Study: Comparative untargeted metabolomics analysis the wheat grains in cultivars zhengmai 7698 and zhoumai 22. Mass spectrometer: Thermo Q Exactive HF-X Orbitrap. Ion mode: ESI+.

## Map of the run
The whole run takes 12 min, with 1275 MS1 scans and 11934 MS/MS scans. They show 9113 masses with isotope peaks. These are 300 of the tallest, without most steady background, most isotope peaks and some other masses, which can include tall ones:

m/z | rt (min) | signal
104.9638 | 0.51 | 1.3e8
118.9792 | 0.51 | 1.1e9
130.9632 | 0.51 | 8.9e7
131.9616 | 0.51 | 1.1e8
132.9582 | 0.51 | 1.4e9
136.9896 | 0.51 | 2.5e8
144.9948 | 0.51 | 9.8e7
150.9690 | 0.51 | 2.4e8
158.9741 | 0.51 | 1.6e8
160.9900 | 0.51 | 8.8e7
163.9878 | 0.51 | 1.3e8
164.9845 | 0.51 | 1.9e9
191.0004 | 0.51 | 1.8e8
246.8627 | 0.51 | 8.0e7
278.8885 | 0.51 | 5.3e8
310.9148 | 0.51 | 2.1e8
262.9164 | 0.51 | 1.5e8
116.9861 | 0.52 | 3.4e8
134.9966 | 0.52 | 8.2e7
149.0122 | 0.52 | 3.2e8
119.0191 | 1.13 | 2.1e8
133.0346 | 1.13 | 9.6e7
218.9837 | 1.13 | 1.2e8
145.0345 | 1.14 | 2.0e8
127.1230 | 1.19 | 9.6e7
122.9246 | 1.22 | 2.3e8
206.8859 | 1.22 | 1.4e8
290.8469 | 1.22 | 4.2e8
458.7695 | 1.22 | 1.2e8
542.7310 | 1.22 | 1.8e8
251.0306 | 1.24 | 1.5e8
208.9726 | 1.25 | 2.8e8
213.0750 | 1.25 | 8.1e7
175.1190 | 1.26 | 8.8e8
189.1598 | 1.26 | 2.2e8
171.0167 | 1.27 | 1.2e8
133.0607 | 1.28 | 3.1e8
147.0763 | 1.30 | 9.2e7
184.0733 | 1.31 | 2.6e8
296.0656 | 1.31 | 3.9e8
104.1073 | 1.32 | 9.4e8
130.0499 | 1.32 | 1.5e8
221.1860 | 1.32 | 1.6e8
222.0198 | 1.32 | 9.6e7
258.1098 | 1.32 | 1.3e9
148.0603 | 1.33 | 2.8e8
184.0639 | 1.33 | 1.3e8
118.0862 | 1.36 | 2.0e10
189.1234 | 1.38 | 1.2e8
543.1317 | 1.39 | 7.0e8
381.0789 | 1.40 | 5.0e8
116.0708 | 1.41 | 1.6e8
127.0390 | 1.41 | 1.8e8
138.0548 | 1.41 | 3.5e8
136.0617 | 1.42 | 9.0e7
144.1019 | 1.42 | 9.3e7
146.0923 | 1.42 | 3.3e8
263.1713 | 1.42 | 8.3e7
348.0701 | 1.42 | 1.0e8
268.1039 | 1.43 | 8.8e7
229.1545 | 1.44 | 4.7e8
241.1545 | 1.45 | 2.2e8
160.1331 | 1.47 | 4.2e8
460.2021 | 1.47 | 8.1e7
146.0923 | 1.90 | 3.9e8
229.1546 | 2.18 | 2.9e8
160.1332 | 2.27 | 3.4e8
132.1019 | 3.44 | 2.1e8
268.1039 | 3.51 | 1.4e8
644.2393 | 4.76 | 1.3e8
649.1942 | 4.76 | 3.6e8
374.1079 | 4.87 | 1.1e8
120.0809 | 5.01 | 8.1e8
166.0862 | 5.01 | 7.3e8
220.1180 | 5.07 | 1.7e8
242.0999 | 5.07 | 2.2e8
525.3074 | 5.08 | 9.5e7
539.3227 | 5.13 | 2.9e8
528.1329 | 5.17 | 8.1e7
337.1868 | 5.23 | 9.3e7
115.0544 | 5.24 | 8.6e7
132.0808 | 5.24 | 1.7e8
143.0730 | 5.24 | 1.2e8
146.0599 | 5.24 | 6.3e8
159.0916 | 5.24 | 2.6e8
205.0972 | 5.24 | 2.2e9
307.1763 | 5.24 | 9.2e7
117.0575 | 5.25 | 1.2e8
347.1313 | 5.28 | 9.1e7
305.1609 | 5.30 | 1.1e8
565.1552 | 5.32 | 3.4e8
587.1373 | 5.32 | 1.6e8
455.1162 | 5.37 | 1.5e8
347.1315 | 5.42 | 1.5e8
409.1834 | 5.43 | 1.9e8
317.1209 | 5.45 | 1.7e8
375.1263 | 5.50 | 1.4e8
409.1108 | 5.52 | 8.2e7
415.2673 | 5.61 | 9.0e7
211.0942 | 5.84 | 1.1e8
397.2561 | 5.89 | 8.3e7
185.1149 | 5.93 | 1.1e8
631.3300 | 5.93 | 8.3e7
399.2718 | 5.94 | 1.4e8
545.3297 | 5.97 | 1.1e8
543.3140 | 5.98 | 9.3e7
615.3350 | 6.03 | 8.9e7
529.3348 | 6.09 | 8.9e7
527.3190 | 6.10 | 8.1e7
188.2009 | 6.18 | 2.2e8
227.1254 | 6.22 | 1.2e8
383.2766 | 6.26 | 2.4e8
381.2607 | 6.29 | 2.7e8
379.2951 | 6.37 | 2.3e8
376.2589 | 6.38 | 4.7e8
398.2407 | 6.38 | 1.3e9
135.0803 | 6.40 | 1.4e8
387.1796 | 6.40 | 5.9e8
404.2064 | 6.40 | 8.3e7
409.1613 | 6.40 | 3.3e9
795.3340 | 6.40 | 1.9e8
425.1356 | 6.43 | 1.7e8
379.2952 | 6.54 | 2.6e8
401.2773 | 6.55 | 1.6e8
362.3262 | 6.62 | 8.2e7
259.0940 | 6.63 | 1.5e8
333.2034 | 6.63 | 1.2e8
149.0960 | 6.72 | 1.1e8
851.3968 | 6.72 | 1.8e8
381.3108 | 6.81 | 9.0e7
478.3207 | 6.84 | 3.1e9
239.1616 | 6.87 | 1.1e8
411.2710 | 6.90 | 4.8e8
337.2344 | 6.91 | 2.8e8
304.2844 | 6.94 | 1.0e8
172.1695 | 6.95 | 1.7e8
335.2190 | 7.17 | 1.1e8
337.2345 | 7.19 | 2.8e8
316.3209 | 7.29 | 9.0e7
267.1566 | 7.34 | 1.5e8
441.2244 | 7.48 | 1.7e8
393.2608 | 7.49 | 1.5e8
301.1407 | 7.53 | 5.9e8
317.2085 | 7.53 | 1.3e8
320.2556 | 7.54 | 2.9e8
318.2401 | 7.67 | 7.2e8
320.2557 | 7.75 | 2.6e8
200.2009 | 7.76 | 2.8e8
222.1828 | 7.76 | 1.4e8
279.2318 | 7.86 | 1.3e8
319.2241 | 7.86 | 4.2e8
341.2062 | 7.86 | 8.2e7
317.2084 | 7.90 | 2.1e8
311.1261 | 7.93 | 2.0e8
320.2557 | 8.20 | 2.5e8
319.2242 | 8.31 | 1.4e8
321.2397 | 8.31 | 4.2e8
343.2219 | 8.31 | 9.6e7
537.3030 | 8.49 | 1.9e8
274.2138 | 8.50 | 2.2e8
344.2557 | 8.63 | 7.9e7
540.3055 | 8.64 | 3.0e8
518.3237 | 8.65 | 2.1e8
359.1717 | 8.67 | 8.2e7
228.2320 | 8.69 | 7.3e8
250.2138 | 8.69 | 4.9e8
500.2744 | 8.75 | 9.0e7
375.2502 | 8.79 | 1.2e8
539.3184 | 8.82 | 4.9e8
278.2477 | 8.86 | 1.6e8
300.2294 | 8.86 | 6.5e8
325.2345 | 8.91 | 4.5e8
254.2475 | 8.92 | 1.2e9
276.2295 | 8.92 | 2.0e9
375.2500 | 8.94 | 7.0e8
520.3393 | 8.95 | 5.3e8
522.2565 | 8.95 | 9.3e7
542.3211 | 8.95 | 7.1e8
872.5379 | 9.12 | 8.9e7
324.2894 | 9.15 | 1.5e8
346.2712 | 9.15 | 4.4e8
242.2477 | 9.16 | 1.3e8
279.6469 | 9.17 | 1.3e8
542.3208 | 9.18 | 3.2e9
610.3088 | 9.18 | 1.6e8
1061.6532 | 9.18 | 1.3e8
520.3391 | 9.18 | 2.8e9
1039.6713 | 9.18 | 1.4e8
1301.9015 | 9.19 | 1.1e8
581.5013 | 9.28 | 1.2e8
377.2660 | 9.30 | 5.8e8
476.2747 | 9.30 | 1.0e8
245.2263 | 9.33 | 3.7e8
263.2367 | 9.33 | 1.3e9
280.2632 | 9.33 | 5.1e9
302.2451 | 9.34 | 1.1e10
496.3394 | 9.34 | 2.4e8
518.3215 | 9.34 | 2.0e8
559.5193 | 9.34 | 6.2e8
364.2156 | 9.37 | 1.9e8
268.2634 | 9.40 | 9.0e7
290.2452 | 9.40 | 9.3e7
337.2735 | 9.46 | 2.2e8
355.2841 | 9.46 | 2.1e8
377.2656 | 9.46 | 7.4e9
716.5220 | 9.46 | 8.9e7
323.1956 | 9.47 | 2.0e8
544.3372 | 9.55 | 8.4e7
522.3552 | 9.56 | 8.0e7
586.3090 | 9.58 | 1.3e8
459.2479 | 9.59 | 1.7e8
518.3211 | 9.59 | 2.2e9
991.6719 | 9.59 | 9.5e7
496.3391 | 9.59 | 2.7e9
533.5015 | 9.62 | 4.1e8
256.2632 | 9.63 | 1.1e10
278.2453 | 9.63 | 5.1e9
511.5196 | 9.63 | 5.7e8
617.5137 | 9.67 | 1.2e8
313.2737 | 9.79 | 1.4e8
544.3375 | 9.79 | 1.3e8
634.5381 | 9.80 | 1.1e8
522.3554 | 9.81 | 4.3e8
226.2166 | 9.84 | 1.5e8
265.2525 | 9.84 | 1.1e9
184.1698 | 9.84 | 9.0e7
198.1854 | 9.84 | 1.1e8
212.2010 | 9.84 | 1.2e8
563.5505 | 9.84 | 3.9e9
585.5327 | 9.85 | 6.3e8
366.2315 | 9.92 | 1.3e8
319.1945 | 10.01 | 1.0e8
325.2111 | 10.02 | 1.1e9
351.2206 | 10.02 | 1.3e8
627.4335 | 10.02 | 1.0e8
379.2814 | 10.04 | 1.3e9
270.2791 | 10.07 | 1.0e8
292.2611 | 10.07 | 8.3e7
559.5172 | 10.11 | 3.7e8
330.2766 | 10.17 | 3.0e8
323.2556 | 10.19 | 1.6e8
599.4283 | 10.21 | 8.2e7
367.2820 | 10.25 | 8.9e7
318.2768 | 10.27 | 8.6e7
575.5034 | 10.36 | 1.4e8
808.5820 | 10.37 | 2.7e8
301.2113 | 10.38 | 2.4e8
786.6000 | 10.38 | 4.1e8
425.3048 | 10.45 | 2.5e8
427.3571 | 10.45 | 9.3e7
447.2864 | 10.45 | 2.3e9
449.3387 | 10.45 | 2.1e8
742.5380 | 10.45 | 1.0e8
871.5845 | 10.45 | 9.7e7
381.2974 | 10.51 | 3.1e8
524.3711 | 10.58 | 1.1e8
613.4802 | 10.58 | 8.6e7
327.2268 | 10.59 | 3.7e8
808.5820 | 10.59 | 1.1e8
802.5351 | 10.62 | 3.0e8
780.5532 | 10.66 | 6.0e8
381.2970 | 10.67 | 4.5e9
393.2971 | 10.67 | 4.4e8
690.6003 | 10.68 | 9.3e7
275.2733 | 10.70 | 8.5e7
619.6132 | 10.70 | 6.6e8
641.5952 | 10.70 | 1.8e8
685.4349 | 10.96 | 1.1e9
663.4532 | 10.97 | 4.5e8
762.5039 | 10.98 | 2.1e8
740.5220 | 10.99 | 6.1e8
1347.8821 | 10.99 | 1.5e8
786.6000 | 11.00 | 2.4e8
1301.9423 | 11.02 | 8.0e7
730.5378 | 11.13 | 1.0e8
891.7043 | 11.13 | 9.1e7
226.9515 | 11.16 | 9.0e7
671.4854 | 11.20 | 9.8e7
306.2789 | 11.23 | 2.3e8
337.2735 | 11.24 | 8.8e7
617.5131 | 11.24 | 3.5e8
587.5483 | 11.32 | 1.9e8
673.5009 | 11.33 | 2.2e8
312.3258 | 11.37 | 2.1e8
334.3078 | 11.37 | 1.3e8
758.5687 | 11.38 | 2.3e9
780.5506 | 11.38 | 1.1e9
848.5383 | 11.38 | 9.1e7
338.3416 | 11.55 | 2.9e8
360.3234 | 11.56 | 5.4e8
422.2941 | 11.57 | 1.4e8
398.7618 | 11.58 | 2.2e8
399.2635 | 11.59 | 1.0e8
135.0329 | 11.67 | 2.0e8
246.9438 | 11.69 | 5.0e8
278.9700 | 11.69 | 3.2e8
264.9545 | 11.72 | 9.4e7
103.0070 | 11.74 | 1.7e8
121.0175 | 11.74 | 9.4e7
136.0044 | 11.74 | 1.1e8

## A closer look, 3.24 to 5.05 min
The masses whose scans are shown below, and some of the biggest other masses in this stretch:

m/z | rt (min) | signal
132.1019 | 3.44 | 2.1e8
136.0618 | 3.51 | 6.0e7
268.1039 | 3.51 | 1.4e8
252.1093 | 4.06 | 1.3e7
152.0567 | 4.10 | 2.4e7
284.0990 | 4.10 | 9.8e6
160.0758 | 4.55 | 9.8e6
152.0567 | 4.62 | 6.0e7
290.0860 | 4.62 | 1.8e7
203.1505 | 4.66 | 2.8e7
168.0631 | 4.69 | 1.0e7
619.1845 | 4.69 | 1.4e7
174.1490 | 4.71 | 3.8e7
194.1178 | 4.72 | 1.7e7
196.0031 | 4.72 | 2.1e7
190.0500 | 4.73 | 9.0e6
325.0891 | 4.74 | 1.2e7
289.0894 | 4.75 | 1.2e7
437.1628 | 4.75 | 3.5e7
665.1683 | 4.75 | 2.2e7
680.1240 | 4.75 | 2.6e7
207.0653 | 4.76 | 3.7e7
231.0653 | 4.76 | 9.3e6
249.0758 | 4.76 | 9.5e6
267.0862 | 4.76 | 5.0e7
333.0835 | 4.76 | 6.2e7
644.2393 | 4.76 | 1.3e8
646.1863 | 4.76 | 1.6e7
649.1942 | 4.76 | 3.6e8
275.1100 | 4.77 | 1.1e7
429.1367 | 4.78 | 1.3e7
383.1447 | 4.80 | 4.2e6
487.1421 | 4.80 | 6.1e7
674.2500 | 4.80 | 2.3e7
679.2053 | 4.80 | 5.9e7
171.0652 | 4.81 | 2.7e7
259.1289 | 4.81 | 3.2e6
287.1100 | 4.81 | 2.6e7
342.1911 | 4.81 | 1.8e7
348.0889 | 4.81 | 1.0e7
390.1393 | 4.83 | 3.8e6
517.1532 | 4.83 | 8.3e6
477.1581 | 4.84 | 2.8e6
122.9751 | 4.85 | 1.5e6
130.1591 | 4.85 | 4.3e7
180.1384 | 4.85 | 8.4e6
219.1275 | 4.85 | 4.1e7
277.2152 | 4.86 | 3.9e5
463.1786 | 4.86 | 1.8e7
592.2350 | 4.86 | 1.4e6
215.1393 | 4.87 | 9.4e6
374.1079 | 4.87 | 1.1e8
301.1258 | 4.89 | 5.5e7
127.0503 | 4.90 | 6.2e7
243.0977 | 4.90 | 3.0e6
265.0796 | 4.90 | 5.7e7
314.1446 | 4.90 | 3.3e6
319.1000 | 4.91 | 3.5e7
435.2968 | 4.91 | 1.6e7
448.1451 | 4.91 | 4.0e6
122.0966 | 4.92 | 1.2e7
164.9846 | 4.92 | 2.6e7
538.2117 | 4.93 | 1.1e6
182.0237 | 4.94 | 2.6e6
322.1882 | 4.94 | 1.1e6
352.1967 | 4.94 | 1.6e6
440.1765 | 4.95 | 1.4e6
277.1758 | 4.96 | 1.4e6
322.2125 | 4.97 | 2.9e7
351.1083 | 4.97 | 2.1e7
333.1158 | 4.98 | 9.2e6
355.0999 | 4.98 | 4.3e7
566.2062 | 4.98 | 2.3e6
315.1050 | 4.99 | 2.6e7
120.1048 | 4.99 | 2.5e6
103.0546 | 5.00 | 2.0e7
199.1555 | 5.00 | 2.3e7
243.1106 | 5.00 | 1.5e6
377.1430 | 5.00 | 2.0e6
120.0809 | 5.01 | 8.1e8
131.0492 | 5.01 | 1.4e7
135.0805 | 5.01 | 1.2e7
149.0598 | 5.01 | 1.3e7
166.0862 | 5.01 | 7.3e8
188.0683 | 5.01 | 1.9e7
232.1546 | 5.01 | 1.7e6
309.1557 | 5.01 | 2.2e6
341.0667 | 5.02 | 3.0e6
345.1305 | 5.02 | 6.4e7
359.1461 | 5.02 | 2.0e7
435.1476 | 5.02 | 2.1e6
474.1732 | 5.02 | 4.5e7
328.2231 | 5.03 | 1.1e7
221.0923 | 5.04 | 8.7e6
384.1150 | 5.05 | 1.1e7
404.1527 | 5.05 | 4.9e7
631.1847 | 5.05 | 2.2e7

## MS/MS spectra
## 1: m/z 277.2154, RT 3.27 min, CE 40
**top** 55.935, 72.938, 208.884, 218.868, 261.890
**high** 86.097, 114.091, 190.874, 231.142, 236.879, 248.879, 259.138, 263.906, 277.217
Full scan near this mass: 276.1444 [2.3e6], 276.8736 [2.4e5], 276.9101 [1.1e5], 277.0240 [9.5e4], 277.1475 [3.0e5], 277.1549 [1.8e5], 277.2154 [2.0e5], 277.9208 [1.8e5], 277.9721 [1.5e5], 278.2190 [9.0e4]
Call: Likely inorganic or metal-containing ion. The spectrum may be mixed.

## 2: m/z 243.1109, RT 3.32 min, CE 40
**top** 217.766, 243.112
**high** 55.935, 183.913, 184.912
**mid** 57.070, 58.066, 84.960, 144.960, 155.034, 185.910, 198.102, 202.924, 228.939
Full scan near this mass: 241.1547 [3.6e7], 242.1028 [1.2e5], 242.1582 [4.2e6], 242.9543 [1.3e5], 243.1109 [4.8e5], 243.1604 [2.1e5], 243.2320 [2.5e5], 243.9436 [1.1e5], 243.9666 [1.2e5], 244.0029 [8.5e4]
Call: Tentative composition C12H16N2NaO2+. This ion alone may not settle the call. The spectrum may be mixed.

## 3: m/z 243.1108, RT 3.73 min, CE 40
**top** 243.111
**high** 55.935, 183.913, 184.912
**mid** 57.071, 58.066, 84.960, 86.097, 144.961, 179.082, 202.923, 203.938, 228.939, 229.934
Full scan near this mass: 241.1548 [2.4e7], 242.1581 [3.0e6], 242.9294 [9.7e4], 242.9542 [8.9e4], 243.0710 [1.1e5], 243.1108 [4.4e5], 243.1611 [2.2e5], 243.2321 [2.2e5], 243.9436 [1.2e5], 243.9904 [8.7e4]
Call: Ion formula C12H16N2NaO2+; adduct and structure open. This ion alone may not settle the call. The spectrum may be mixed.

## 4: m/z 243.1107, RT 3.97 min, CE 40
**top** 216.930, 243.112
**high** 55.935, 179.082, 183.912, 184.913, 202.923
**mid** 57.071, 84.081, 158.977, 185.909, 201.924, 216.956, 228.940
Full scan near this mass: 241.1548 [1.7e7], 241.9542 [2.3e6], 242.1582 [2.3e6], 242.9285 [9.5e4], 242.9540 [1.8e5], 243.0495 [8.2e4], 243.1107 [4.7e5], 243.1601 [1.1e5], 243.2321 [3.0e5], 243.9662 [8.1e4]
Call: Ion formula C12H16N2NaO2+; adduct and structure open. This ion alone may not settle the call. The spectrum may be mixed.

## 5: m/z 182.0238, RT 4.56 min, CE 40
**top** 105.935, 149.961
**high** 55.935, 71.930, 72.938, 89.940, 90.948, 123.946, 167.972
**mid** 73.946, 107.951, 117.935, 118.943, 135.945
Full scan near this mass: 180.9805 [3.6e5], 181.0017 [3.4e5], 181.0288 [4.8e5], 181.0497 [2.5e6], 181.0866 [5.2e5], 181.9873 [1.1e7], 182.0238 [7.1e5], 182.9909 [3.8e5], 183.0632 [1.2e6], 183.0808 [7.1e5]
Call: Likely inorganic or metal-containing ion. The spectrum may be mixed.

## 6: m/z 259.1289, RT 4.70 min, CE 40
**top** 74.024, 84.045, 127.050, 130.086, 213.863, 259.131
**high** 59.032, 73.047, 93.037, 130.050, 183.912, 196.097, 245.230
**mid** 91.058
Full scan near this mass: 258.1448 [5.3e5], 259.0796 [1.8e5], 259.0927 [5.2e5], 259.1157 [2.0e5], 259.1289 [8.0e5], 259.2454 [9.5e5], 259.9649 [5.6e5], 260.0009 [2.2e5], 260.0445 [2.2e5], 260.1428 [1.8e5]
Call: Tentative composition C11H19N2O5+. The spectrum may be mixed.
Peaks: m/z 259.131 C11H19N2O5+ precursor; m/z 196.097 C10H14NO3+ loss of CH5NO2; m/z 130.086 C6H12NO2+; m/z 130.050 C5H8NO3+; m/z 127.050 C5H7N2O2+; m/z 84.045 C4H6NO+; m/z 74.024 C2H4NO2+

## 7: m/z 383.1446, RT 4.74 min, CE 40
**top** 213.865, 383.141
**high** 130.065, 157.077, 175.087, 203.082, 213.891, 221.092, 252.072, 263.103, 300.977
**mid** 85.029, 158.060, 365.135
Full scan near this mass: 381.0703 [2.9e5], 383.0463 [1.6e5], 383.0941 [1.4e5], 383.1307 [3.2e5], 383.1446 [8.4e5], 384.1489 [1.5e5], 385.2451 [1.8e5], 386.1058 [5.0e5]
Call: Precursor loses H2O to 365.135, C6H10O5 to 221.092, C6H12O6 to 203.082. Small ions: 157.077 C10H9N2+, 130.065 C9H8N+, 85.029 C4H5O2+.

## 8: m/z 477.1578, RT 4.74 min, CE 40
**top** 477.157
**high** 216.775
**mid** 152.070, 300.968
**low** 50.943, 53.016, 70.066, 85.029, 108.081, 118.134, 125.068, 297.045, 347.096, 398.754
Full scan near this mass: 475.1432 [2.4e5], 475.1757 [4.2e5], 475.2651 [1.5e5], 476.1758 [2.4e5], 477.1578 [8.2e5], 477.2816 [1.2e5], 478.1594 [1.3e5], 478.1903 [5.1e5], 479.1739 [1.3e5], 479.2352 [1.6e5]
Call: Small ions: 118.134 C5H16N3+, 108.081 C7H10N+, 85.029 C4H5O2+, 70.066 C4H8N+.

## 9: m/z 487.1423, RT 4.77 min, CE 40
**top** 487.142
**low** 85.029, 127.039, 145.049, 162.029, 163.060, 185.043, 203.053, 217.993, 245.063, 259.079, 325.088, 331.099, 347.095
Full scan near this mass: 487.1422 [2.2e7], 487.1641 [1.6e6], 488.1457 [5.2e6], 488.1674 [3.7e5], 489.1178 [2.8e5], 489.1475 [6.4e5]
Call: Likely formula C19H28O13 ([M+Na]+, ion C19H28NaO13+).
Peaks: m/z 487.142 C19H28NaO13+ precursor; m/z 347.095 C12H20NaO10+; m/z 259.079 C9H16NaO7+; m/z 203.053 C6H12NaO6+; m/z 185.043 C6H10NaO5+; m/z 163.060 C6H11O5+; m/z 162.029 C7H7NaO3+•; m/z 145.049 C6H9O4+; m/z 127.039 C6H7O3+; m/z 85.029 C4H5O2+

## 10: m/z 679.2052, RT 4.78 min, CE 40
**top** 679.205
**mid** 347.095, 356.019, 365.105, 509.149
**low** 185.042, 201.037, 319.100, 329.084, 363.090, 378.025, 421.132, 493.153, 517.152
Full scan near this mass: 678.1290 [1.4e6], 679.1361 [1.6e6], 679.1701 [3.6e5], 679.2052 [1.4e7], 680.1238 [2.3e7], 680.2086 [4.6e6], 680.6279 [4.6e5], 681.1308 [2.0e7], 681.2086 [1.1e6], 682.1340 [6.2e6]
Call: Likely formula C26H40O19 ([M+Na]+, ion C26H40NaO19+).
Peaks: m/z 679.205 C26H40NaO19+ precursor; m/z 517.152 C20H30NaO14+; m/z 509.149 C18H30NaO15+; m/z 493.153 C18H30NaO14+; m/z 421.132 C15H26NaO12+; m/z 365.105 C12H22NaO11+; m/z 363.090 C12H20NaO11+; m/z 347.095 C12H20NaO10+; m/z 329.084 C12H18NaO9+; m/z 319.100 C11H20NaO9+; m/z 201.037 C6H10NaO6+; m/z 185.042 C6H10NaO5+

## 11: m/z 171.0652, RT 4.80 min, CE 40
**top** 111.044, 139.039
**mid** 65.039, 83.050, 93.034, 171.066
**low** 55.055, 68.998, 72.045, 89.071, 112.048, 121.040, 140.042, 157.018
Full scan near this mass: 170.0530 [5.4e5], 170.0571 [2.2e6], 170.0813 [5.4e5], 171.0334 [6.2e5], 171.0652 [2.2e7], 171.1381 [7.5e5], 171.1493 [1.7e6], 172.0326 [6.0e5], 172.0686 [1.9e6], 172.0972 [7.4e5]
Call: Ion formula C8H11O4+; adduct and structure open.
Peaks: m/z 171.066 C8H11O4+ precursor; m/z 139.039 C7H7O3+ loss of CH4O; m/z 111.044 C6H7O2+ loss of C2H4O2; m/z 93.034 C6H5O+ loss of C2H6O3; m/z 83.050 C5H7O+ loss of C3H4O3; m/z 65.039 C5H5+

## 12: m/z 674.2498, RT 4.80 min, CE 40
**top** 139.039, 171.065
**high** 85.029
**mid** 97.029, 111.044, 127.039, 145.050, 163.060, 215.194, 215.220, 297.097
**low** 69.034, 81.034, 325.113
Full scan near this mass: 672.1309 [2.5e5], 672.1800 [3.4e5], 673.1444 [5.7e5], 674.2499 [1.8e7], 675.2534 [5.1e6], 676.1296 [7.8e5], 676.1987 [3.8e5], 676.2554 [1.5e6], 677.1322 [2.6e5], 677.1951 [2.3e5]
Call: Appears at about the same time as scan 10, and the two masses fit one molecule, C26H40O19, as [M+Na]+ there and [M+NH4]+ here. That would make the ion C26H44NO19+.
Peaks: m/z 325.113 C12H21O10+; m/z 297.097 C14H17O7+; m/z 171.065 C8H11O4+; m/z 163.060 C6H11O5+; m/z 145.050 C6H9O4+; m/z 139.039 C7H7O3+; m/z 127.039 C6H7O3+; m/z 111.044 C6H7O2+; m/z 97.029 C5H5O2+; m/z 85.029 C4H5O2+; m/z 69.034 C4H5O+

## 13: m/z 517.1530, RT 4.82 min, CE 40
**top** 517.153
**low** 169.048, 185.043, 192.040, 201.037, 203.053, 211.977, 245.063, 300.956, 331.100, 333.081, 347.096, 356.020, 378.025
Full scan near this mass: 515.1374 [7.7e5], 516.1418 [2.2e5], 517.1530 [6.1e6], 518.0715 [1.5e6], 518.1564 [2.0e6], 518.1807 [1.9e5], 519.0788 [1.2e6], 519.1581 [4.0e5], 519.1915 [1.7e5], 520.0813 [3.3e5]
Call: Likely formula C20H30O14 ([M+Na]+, ion C20H30NaO14+).
Peaks: m/z 517.153 C20H30NaO14+ precursor; m/z 347.096 C12H20NaO10+; m/z 333.081 C11H18NaO10+; m/z 331.100 C12H20NaO9+; m/z 245.063 C8H14NaO7+; m/z 203.053 C6H12NaO6+; m/z 201.037 C6H10NaO6+; m/z 192.040 C8H9NaO4+•; m/z 185.043 C6H10NaO5+; m/z 169.048 C6H10NaO4+

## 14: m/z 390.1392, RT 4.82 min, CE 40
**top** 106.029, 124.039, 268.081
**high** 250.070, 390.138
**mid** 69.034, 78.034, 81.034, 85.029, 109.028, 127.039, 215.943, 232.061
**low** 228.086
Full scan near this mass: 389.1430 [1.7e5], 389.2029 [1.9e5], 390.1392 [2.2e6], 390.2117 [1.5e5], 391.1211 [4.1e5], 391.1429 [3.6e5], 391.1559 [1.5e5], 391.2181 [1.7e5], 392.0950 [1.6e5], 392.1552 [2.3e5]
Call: Likely formula C16H23NO10 ([M+H]+, ion C16H24NO10+).
Peaks: m/z 390.138 C16H24NO10+ precursor; m/z 268.081 C12H14NO6+; m/z 127.039 C6H7O3+; m/z 124.039 C6H6NO2+; m/z 109.028 C6H5O2+; m/z 106.029 C6H4NO+; m/z 85.029 C4H5O2+; m/z 81.034 C5H5O+; m/z 78.034 C5H4N+; m/z 69.034 C4H5O+
Structure candidates for C16H23NO10 [M+H]+, most likely first: O=C(OCC1OC(OCC(O)C(O)CO)C(O)C(O)C1O)c1cccnc1 (in silico) (22%); other (78%)

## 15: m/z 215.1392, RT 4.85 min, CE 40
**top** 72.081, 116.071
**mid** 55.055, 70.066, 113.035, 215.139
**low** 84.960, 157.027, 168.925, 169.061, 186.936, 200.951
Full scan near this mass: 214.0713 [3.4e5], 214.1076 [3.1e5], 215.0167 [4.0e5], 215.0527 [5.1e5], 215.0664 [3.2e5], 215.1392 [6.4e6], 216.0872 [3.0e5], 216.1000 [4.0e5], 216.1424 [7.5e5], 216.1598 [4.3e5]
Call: [M+H]+ of Valylproline (C10H18N2O3); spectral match. CC(C)C(N)C(=O)N1CCCC1C(=O)O.
Peaks: m/z 215.139 C10H19N2O3+ precursor; m/z 116.071 C5H10NO2+ (*N1CCCC1C(=O)O); m/z 72.081 C4H10N+ valine immonium; m/z 70.066 C4H8N+ pyrrolinium (proline/pyrrolidine immonium); m/z 55.055 C4H7+

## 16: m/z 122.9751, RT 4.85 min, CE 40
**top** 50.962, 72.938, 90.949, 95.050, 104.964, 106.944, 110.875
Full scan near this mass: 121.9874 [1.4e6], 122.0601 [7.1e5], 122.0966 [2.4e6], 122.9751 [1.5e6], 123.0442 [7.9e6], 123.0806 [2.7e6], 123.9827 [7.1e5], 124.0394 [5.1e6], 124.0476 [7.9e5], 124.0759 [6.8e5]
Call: Likely inorganic or metal-containing ion. The spectrum may be mixed.

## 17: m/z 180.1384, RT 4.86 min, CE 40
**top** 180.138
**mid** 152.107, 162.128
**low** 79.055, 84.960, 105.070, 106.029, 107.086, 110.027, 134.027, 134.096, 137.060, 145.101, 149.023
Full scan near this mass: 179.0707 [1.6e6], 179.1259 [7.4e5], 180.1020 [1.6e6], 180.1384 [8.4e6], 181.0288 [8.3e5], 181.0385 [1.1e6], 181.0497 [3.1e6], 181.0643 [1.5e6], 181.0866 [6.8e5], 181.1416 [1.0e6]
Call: Ion formula C11H18NO+; adduct and structure open.
Peaks: m/z 180.138 C11H18NO+ precursor; m/z 162.128 C11H16N+ loss of H2O; m/z 152.107 C9H14NO+ loss of C2H4; m/z 145.101 C11H13+ loss of H2O + NH3; m/z 134.096 C9H12N+ loss of C2H6O; m/z 107.086 C8H11+ loss of C3H7NO; m/z 105.070 C8H9+ loss of C3H9NO; m/z 79.055 C6H7+

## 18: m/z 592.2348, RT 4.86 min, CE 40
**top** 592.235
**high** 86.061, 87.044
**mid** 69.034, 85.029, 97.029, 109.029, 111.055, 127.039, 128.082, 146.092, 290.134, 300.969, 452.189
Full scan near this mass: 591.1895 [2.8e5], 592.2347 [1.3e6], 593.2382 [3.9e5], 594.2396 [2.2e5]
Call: Likely formula C24H37N3O14 ([M+H]+, ion C24H38N3O14+).
Peaks: m/z 592.235 C24H38N3O14+ precursor; m/z 452.189 C17H30N3O11+; m/z 146.092 C5H12N3O2+; m/z 128.082 C5H10N3O+; m/z 127.039 C6H7O3+; m/z 111.055 C5H7N2O+; m/z 109.029 C6H5O2+; m/z 97.029 C5H5O2+; m/z 87.044 C4H7O2+; m/z 86.061 C4H8NO+; m/z 85.029 C4H5O2+; m/z 69.034 C4H5O+

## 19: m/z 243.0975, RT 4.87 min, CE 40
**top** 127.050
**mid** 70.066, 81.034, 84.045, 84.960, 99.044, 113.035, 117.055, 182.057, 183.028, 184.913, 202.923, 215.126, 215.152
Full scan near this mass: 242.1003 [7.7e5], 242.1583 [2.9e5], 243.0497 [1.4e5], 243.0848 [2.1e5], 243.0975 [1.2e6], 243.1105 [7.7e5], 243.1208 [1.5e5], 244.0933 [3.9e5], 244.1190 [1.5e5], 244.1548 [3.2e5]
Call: Likely formula C10H14N2O5 ([M+H]+, ion C10H15N2O5+).
Peaks: m/z 183.028 C8H7O5+ loss of C2H8N2; m/z 127.050 C5H7N2O2+; m/z 117.055 C5H9O3+; m/z 113.035 C4H5N2O2+; m/z 99.044 C5H7O2+; m/z 84.045 C4H6NO+; m/z 81.034 C5H5O+; m/z 70.066 C4H8N+
Structure candidates for C10H14N2O5 [M+H]+, most likely first: Thymidine, Cc1cn(C2CC(O)C(CO)O2)c(=O)[nH]c1=O (14%); other (86%)

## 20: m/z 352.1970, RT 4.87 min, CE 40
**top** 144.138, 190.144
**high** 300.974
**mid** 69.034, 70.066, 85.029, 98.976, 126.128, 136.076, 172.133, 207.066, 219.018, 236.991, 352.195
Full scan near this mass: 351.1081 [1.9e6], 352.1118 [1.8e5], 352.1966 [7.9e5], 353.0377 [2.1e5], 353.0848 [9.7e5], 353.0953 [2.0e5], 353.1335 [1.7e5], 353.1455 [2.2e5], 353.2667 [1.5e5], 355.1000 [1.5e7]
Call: Tentative composition C15H30NO8+.
Peaks: m/z 352.195 C15H30NO8+ precursor; m/z 190.144 C9H20NO3+; m/z 172.133 C9H18NO2+; m/z 144.138 C8H18NO+; m/z 136.076 C8H10NO+; m/z 126.128 C8H16N+; m/z 85.029 C4H5O2+; m/z 70.066 C4H8N+; m/z 69.034 C4H5O+

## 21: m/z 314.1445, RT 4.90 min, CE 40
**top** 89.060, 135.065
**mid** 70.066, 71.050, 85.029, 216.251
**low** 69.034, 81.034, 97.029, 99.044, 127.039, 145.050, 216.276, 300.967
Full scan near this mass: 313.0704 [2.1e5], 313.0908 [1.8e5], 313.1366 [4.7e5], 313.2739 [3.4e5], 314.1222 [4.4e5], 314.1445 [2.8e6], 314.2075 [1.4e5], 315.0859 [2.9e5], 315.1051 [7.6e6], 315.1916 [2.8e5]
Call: Likely formula C11H20O9 ([M+NH4]+, ion C11H24NO9+).
Peaks: m/z 145.050 C6H9O4+; m/z 135.065 C5H11O4+; m/z 127.039 C6H7O3+; m/z 97.029 C5H5O2+; m/z 89.060 C4H9O2+; m/z 85.029 C4H5O2+; m/z 71.050 C4H7O+; m/z 69.034 C4H5O+

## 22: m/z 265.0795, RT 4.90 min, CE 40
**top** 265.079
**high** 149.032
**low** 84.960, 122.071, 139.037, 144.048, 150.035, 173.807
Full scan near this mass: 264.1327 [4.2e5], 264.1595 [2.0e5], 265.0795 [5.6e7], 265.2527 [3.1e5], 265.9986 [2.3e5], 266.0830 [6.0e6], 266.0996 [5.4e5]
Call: Appears at about the same time as scan 19, and together they fit one molecule, C10H14N2O5, as [M+H]+ there and [M+Na]+ here. [M+Na]+ of C10H14N2O5, probably Thymidine, Cc1cn(C2CC(O)C(CO)O2)c(=O)[nH]c1=O. Likely class: Pyrimidine nucleosides.
Peaks: m/z 265.079 C10H14N2NaO5+ precursor; m/z 149.032 C5H6N2NaO2+; m/z 139.037 C5H8NaO3+
Structure candidates for C10H14N2O5 [M+Na]+, most likely first: Thymidine, Cc1cn(C2CC(O)C(CO)O2)c(=O)[nH]c1=O (77%); other (23%)

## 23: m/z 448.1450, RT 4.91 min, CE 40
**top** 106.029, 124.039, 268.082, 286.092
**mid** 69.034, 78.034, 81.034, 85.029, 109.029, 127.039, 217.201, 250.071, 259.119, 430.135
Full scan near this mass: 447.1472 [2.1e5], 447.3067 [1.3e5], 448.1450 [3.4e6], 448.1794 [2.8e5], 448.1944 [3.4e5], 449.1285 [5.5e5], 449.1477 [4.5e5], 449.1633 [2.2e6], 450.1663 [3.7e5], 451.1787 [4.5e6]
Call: Likely formula C18H25NO12 ([M+H]+, ion C18H26NO12+).
Peaks: m/z 430.135 C18H24NO11+ loss of H2O; m/z 286.092 C12H16NO7+; m/z 268.082 C12H14NO6+; m/z 259.119 C12H19O6+; m/z 250.071 C12H12NO5+; m/z 127.039 C6H7O3+; m/z 124.039 C6H6NO2+; m/z 109.029 C6H5O2+; m/z 106.029 C6H4NO+; m/z 85.029 C4H5O2+; m/z 81.034 C5H5O+; m/z 78.034 C5H4N+; m/z 69.034 C4H5O+
Structure candidates for C18H25NO12 [M+H]+, most likely first: O=C(OCC1OC(OC2(CO)OC(CO)C(O)C2O)C(O)C(O)C1O)c1cccnc1 (in silico) (16%); O=C(OCC1OC(OC2OC(CO)C(O)C(O)C2O)C(O)C(O)C1O)c1cccnc1 (in silico) (5%); other (79%)

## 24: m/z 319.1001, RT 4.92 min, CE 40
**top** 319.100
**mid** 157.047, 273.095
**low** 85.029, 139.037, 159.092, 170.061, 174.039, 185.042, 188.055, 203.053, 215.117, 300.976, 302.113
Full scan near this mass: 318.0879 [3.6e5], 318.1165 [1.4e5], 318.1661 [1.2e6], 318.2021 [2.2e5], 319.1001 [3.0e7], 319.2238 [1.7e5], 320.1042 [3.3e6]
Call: Appears at about the same time as scan 21, and the two masses fit one molecule, C11H20O9, as [M+NH4]+ there and [M+Na]+ here. That would make the ion C11H20NaO9+.
Peaks: m/z 319.100 C11H20NaO9+ precursor; m/z 273.095 C10H18NaO7+ loss of CH2O2; m/z 203.053 C6H12NaO6+; m/z 185.042 C6H10NaO5+; m/z 157.047 C5H10NaO4+; m/z 139.037 C5H8NaO3+; m/z 85.029 C4H5O2+

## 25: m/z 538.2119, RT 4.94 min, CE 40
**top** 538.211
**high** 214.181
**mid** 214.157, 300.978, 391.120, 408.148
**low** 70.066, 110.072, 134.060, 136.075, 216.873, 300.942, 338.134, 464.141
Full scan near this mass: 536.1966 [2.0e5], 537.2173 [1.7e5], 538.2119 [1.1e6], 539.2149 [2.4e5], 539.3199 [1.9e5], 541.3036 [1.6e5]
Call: Small ions: 70.066 C4H8N+.

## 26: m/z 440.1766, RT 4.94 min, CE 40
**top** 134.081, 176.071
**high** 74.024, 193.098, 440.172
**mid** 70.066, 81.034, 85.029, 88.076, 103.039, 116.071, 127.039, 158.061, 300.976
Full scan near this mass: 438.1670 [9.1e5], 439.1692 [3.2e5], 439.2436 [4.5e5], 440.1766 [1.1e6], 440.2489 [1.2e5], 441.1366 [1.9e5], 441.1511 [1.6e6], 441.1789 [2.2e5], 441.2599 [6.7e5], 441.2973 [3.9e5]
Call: Ion formula C17H30NO12+; adduct and structure open.
Peaks: m/z 176.071 C10H10NO2+; m/z 158.061 C10H8NO+; m/z 134.081 C5H12NO3+; m/z 127.039 C6H7O3+; m/z 116.071 C5H10NO2+; m/z 103.039 C4H7O3+; m/z 88.076 C4H10NO+; m/z 85.029 C4H5O2+; m/z 81.034 C5H5O+; m/z 74.024 C2H4NO2+; m/z 70.066 C4H8N+

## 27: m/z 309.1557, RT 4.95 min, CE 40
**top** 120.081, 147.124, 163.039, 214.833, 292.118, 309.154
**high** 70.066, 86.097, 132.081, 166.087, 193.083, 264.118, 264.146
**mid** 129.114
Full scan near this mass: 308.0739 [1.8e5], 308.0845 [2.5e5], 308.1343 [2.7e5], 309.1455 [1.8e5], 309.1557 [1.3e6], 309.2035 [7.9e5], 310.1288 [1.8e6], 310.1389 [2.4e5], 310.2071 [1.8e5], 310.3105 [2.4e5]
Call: Small ions: 147.124 C5H15N4O+, 132.081 C9H10N+, 129.114 C5H13N4+, 120.081 C8H10N+, 86.097 C5H12N+, 70.066 C4H8N+. Tentative formulas, best first: C14H21N4O4+, score 0.26.

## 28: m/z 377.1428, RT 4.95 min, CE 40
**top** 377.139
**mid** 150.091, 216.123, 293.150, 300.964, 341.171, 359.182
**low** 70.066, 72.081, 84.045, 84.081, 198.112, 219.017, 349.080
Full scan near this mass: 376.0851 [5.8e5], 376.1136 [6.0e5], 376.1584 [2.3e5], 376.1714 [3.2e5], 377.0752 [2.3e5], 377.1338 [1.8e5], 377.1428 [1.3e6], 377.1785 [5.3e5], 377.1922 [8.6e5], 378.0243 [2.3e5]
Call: Small ions: 84.081 C5H10N+, 84.045 C4H6NO+, 72.081 C4H10N+, 70.066 C4H8N+. The spectrum may be mixed.

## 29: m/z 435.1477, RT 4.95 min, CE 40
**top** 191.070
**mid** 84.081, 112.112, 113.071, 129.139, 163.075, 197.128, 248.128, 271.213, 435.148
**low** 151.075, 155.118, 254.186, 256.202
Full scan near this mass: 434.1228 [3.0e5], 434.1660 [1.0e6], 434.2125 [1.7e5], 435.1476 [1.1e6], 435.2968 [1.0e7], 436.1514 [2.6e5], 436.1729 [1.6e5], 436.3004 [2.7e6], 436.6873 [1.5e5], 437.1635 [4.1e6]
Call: Small ions: 129.139 C7H17N2+, 113.071 C5H9N2O+, 112.112 C7H14N+, 84.081 C5H10N+. The spectrum may be mixed.

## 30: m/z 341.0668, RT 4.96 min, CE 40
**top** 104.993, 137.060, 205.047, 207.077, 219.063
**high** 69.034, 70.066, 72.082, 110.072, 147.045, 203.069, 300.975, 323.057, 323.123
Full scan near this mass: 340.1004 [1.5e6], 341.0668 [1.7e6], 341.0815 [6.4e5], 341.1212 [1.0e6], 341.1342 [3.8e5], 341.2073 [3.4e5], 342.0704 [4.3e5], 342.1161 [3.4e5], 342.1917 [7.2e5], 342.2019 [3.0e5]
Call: Small ions: 110.072 C5H8N3+, 72.082 C4H10N+, 70.066 C4H8N+, 69.034 C4H5O+. The spectrum may be mixed.

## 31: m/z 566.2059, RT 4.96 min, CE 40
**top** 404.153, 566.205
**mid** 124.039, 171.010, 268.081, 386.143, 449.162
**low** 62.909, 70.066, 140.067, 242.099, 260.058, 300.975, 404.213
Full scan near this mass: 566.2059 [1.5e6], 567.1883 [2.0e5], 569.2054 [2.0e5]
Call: Tentative composition C21H37NNaO15+.
Peaks: m/z 566.205 C21H37NNaO15+ precursor; m/z 404.213 C15H34NO11+; m/z 404.153 C15H27NNaO10+; m/z 386.143 C15H25NNaO9+; m/z 124.039 C6H6NO2+

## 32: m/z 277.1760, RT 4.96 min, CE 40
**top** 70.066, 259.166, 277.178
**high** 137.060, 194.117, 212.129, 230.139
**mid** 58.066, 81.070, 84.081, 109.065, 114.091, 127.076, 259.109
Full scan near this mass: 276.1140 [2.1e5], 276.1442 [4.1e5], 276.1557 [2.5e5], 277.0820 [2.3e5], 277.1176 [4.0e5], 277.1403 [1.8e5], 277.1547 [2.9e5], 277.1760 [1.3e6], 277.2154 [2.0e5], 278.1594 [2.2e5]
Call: Tentative composition C12H25N2O5+. The spectrum may be mixed.
Peaks: m/z 277.178 C12H25N2O5+ precursor; m/z 259.166 C12H23N2O4+ loss of H2O; m/z 230.139 C11H20NO4+ loss of CH5NO; m/z 212.129 C11H18NO3+; m/z 194.117 C11H16NO2+; m/z 137.060 C8H9O2+; m/z 127.076 C7H11O2+; m/z 114.091 C6H12NO+; m/z 109.065 C7H9O+; m/z 84.081 C5H10N+; m/z 81.070 C6H9+; m/z 70.066 C4H8N+; m/z 58.066 C3H8N+

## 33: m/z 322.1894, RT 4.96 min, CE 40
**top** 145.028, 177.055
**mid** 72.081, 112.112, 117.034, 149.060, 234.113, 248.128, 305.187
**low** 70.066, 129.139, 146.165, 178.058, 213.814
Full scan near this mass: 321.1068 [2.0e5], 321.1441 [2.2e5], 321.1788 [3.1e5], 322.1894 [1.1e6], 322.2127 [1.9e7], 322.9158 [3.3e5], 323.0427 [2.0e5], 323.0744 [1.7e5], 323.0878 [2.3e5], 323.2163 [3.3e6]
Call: Small ions: 112.112 C7H14N+, 72.081 C4H10N+. The spectrum may be mixed.

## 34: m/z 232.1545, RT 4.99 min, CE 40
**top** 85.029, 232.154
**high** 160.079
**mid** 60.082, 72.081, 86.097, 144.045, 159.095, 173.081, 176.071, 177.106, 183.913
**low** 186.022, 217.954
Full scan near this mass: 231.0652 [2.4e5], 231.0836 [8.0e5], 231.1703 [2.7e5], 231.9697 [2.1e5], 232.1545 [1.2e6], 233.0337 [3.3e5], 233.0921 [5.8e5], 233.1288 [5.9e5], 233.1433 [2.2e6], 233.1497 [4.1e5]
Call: [M+H]+ of CAR 4:0, C11H21NO4 (rule-based lipid annotation).
Peaks: m/z 232.154 C11H22NO4+ precursor; m/z 173.081 C8H13O4+ loss of C3H9N; m/z 86.097 C5H12N+; m/z 85.029 C4H5O2+; m/z 72.081 C4H10N+; m/z 60.082 C3H10N+

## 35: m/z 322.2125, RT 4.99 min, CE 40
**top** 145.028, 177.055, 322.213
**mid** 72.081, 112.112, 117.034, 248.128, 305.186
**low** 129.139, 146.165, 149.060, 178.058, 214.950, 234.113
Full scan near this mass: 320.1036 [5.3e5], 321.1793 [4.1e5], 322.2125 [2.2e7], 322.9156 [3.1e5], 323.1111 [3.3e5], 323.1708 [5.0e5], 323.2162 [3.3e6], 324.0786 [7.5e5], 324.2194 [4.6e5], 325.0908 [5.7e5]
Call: Likely formula C17H27N3O3 ([M+H]+, ion C17H28N3O3+).
Peaks: m/z 322.213 C17H28N3O3+ precursor; m/z 305.186 C17H25N2O3+ loss of NH3; m/z 248.128 C14H18NO3+ loss of C3H10N2; m/z 234.113 C13H16NO3+ loss of C4H12N2; m/z 177.055 C10H9O3+; m/z 149.060 C9H9O2+; m/z 146.165 C7H20N3+; m/z 145.028 C9H5O2+; m/z 129.139 C7H17N2+; m/z 117.034 C8H5O+; m/z 112.112 C7H14N+; m/z 72.081 C4H10N+

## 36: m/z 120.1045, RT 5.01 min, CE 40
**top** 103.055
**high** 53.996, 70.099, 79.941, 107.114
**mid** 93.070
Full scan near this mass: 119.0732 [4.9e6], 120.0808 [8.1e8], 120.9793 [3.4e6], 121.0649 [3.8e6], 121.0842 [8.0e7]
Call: No confident match or formula. The spectrum may be mixed.

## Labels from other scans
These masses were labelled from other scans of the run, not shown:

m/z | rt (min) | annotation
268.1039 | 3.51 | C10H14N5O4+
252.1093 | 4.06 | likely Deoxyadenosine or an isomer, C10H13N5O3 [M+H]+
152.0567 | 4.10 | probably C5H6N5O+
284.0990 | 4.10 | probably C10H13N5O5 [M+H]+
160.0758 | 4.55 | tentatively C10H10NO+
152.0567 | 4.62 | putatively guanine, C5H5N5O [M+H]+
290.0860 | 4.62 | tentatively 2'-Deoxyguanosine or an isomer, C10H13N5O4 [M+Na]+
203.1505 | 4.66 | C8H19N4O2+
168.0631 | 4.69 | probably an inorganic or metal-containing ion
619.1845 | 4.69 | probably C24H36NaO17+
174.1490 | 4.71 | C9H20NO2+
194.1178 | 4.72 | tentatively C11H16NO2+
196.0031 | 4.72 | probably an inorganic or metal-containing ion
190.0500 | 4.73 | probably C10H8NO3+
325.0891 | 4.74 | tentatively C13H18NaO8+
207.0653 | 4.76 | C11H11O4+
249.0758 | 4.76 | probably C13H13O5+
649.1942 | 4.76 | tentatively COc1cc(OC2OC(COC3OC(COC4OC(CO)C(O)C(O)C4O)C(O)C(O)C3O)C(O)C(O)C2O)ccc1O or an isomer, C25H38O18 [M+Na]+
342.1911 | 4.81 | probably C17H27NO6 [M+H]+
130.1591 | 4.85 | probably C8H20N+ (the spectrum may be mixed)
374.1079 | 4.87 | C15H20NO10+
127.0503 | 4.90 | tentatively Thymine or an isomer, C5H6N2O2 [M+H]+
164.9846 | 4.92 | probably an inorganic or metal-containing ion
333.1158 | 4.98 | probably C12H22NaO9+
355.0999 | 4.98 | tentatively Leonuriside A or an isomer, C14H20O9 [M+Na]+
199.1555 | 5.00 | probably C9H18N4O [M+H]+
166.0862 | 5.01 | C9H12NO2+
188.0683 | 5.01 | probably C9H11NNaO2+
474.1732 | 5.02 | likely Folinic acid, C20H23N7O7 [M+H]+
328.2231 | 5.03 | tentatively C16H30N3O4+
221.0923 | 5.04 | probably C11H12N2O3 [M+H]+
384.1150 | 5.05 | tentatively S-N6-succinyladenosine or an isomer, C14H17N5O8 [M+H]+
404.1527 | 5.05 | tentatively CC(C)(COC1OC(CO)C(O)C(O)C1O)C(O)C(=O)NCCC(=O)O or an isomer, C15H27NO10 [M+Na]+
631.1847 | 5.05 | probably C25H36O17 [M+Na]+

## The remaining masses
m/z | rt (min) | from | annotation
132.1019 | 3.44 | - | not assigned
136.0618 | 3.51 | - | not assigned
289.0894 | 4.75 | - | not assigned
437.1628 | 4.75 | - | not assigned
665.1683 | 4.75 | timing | probably [M+K]+ of the molecule that gives 649.1942 (C25H38O18)
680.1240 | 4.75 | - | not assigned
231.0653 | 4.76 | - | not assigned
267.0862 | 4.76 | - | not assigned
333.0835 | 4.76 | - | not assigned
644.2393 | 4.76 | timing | probably [M+NH4]+ of the molecule that gives 649.1942 (C25H38O18)
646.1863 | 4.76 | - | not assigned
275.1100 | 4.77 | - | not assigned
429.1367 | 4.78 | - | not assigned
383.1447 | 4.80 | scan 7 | not assigned
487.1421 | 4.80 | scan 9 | probably C19H28O13 [M+Na]+
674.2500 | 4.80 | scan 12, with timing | probably [M+NH4]+ of the molecule that gives 679.2053 (C26H40O19)
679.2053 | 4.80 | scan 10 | probably C26H40O19 [M+Na]+
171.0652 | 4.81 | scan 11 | C8H11O4+
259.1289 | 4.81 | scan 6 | tentatively C11H19N2O5+ (the spectrum may be mixed)
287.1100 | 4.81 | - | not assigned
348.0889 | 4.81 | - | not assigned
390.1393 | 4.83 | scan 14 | probably C16H23NO10 [M+H]+
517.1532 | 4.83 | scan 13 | probably C20H30O14 [M+Na]+
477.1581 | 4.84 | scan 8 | not assigned
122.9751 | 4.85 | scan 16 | probably an inorganic or metal-containing ion
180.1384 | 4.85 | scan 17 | C11H18NO+
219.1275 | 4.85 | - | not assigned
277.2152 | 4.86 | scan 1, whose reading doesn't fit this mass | not assigned
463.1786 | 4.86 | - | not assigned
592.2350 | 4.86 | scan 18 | probably C24H37N3O14 [M+H]+
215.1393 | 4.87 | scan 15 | putatively Valylproline, C10H18N2O3 [M+H]+
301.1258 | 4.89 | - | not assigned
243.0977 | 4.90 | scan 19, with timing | probably [M+H]+ of the molecule that gives 265.0796 (likely Thymidine)
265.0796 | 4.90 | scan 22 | likely Thymidine, C10H14N2O5 [M+Na]+
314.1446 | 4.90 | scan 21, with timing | probably [M+NH4]+ of the molecule that gives 319.1000 (C11H20O9)
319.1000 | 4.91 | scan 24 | probably C11H20O9 [M+Na]+
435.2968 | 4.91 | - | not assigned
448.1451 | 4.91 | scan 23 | probably C18H25NO12 [M+H]+
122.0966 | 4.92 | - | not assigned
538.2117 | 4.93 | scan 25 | not assigned
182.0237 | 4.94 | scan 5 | probably an inorganic or metal-containing ion
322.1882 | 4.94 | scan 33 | not assigned
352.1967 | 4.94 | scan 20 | tentatively C15H30NO8+
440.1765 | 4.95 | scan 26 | C17H30NO12+
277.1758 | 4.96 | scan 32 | tentatively C12H25N2O5+ (the spectrum may be mixed)
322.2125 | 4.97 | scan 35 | probably C17H27N3O3 [M+H]+
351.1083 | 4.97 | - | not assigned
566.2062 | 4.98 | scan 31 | tentatively C21H37NNaO15+
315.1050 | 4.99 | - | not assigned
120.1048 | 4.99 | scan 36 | not assigned
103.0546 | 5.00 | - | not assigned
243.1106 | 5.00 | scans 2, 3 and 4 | tentatively C12H16N2NaO2+ (the spectrum may be mixed)
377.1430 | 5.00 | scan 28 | not assigned
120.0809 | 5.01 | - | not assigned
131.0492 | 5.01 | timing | probably [M+H-H2O]+ of the molecule that gives 166.0862 (C9H8O2)
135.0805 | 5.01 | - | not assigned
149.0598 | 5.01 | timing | probably [M+H]+ of the molecule that gives 166.0862 (C9H8O2)
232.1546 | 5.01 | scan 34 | CAR 4:0, C11H21NO4 [M+H]+
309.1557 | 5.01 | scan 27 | not assigned
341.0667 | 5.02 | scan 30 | not assigned
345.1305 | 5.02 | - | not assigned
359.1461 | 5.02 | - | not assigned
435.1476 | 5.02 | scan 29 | not assigned

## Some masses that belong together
- At 4.76 min, 3 masses probably come from one molecule, tentatively COc1cc(OC2OC(COC3OC(COC4OC(CO)C(O)C(O)C4O)C(O)C(O)C3O)C(O)C(O)C2O)ccc1O or an isomer (C25H38O18): 649.1942 [M+Na]+, 644.2393 [M+NH4]+ and 665.1683 [M+K]+.
- At 4.80 min, 2 masses probably come from one molecule, C26H40O19: 679.2053 [M+Na]+ and 674.2500 [M+NH4]+.
- At 4.90 min, 2 masses probably come from one molecule, likely Thymidine (C10H14N2O5): 265.0796 [M+Na]+ and 243.0977 [M+H]+.
- At 4.91 min, 2 masses probably come from one molecule, C11H20O9: 319.1000 [M+Na]+ and 314.1446 [M+NH4]+.
- At 5.01 min, 3 masses probably come from one molecule, C9H8O2: 166.0862 [M+NH4]+, 149.0598 [M+H]+ and 131.0492 [M+H-H2O]+.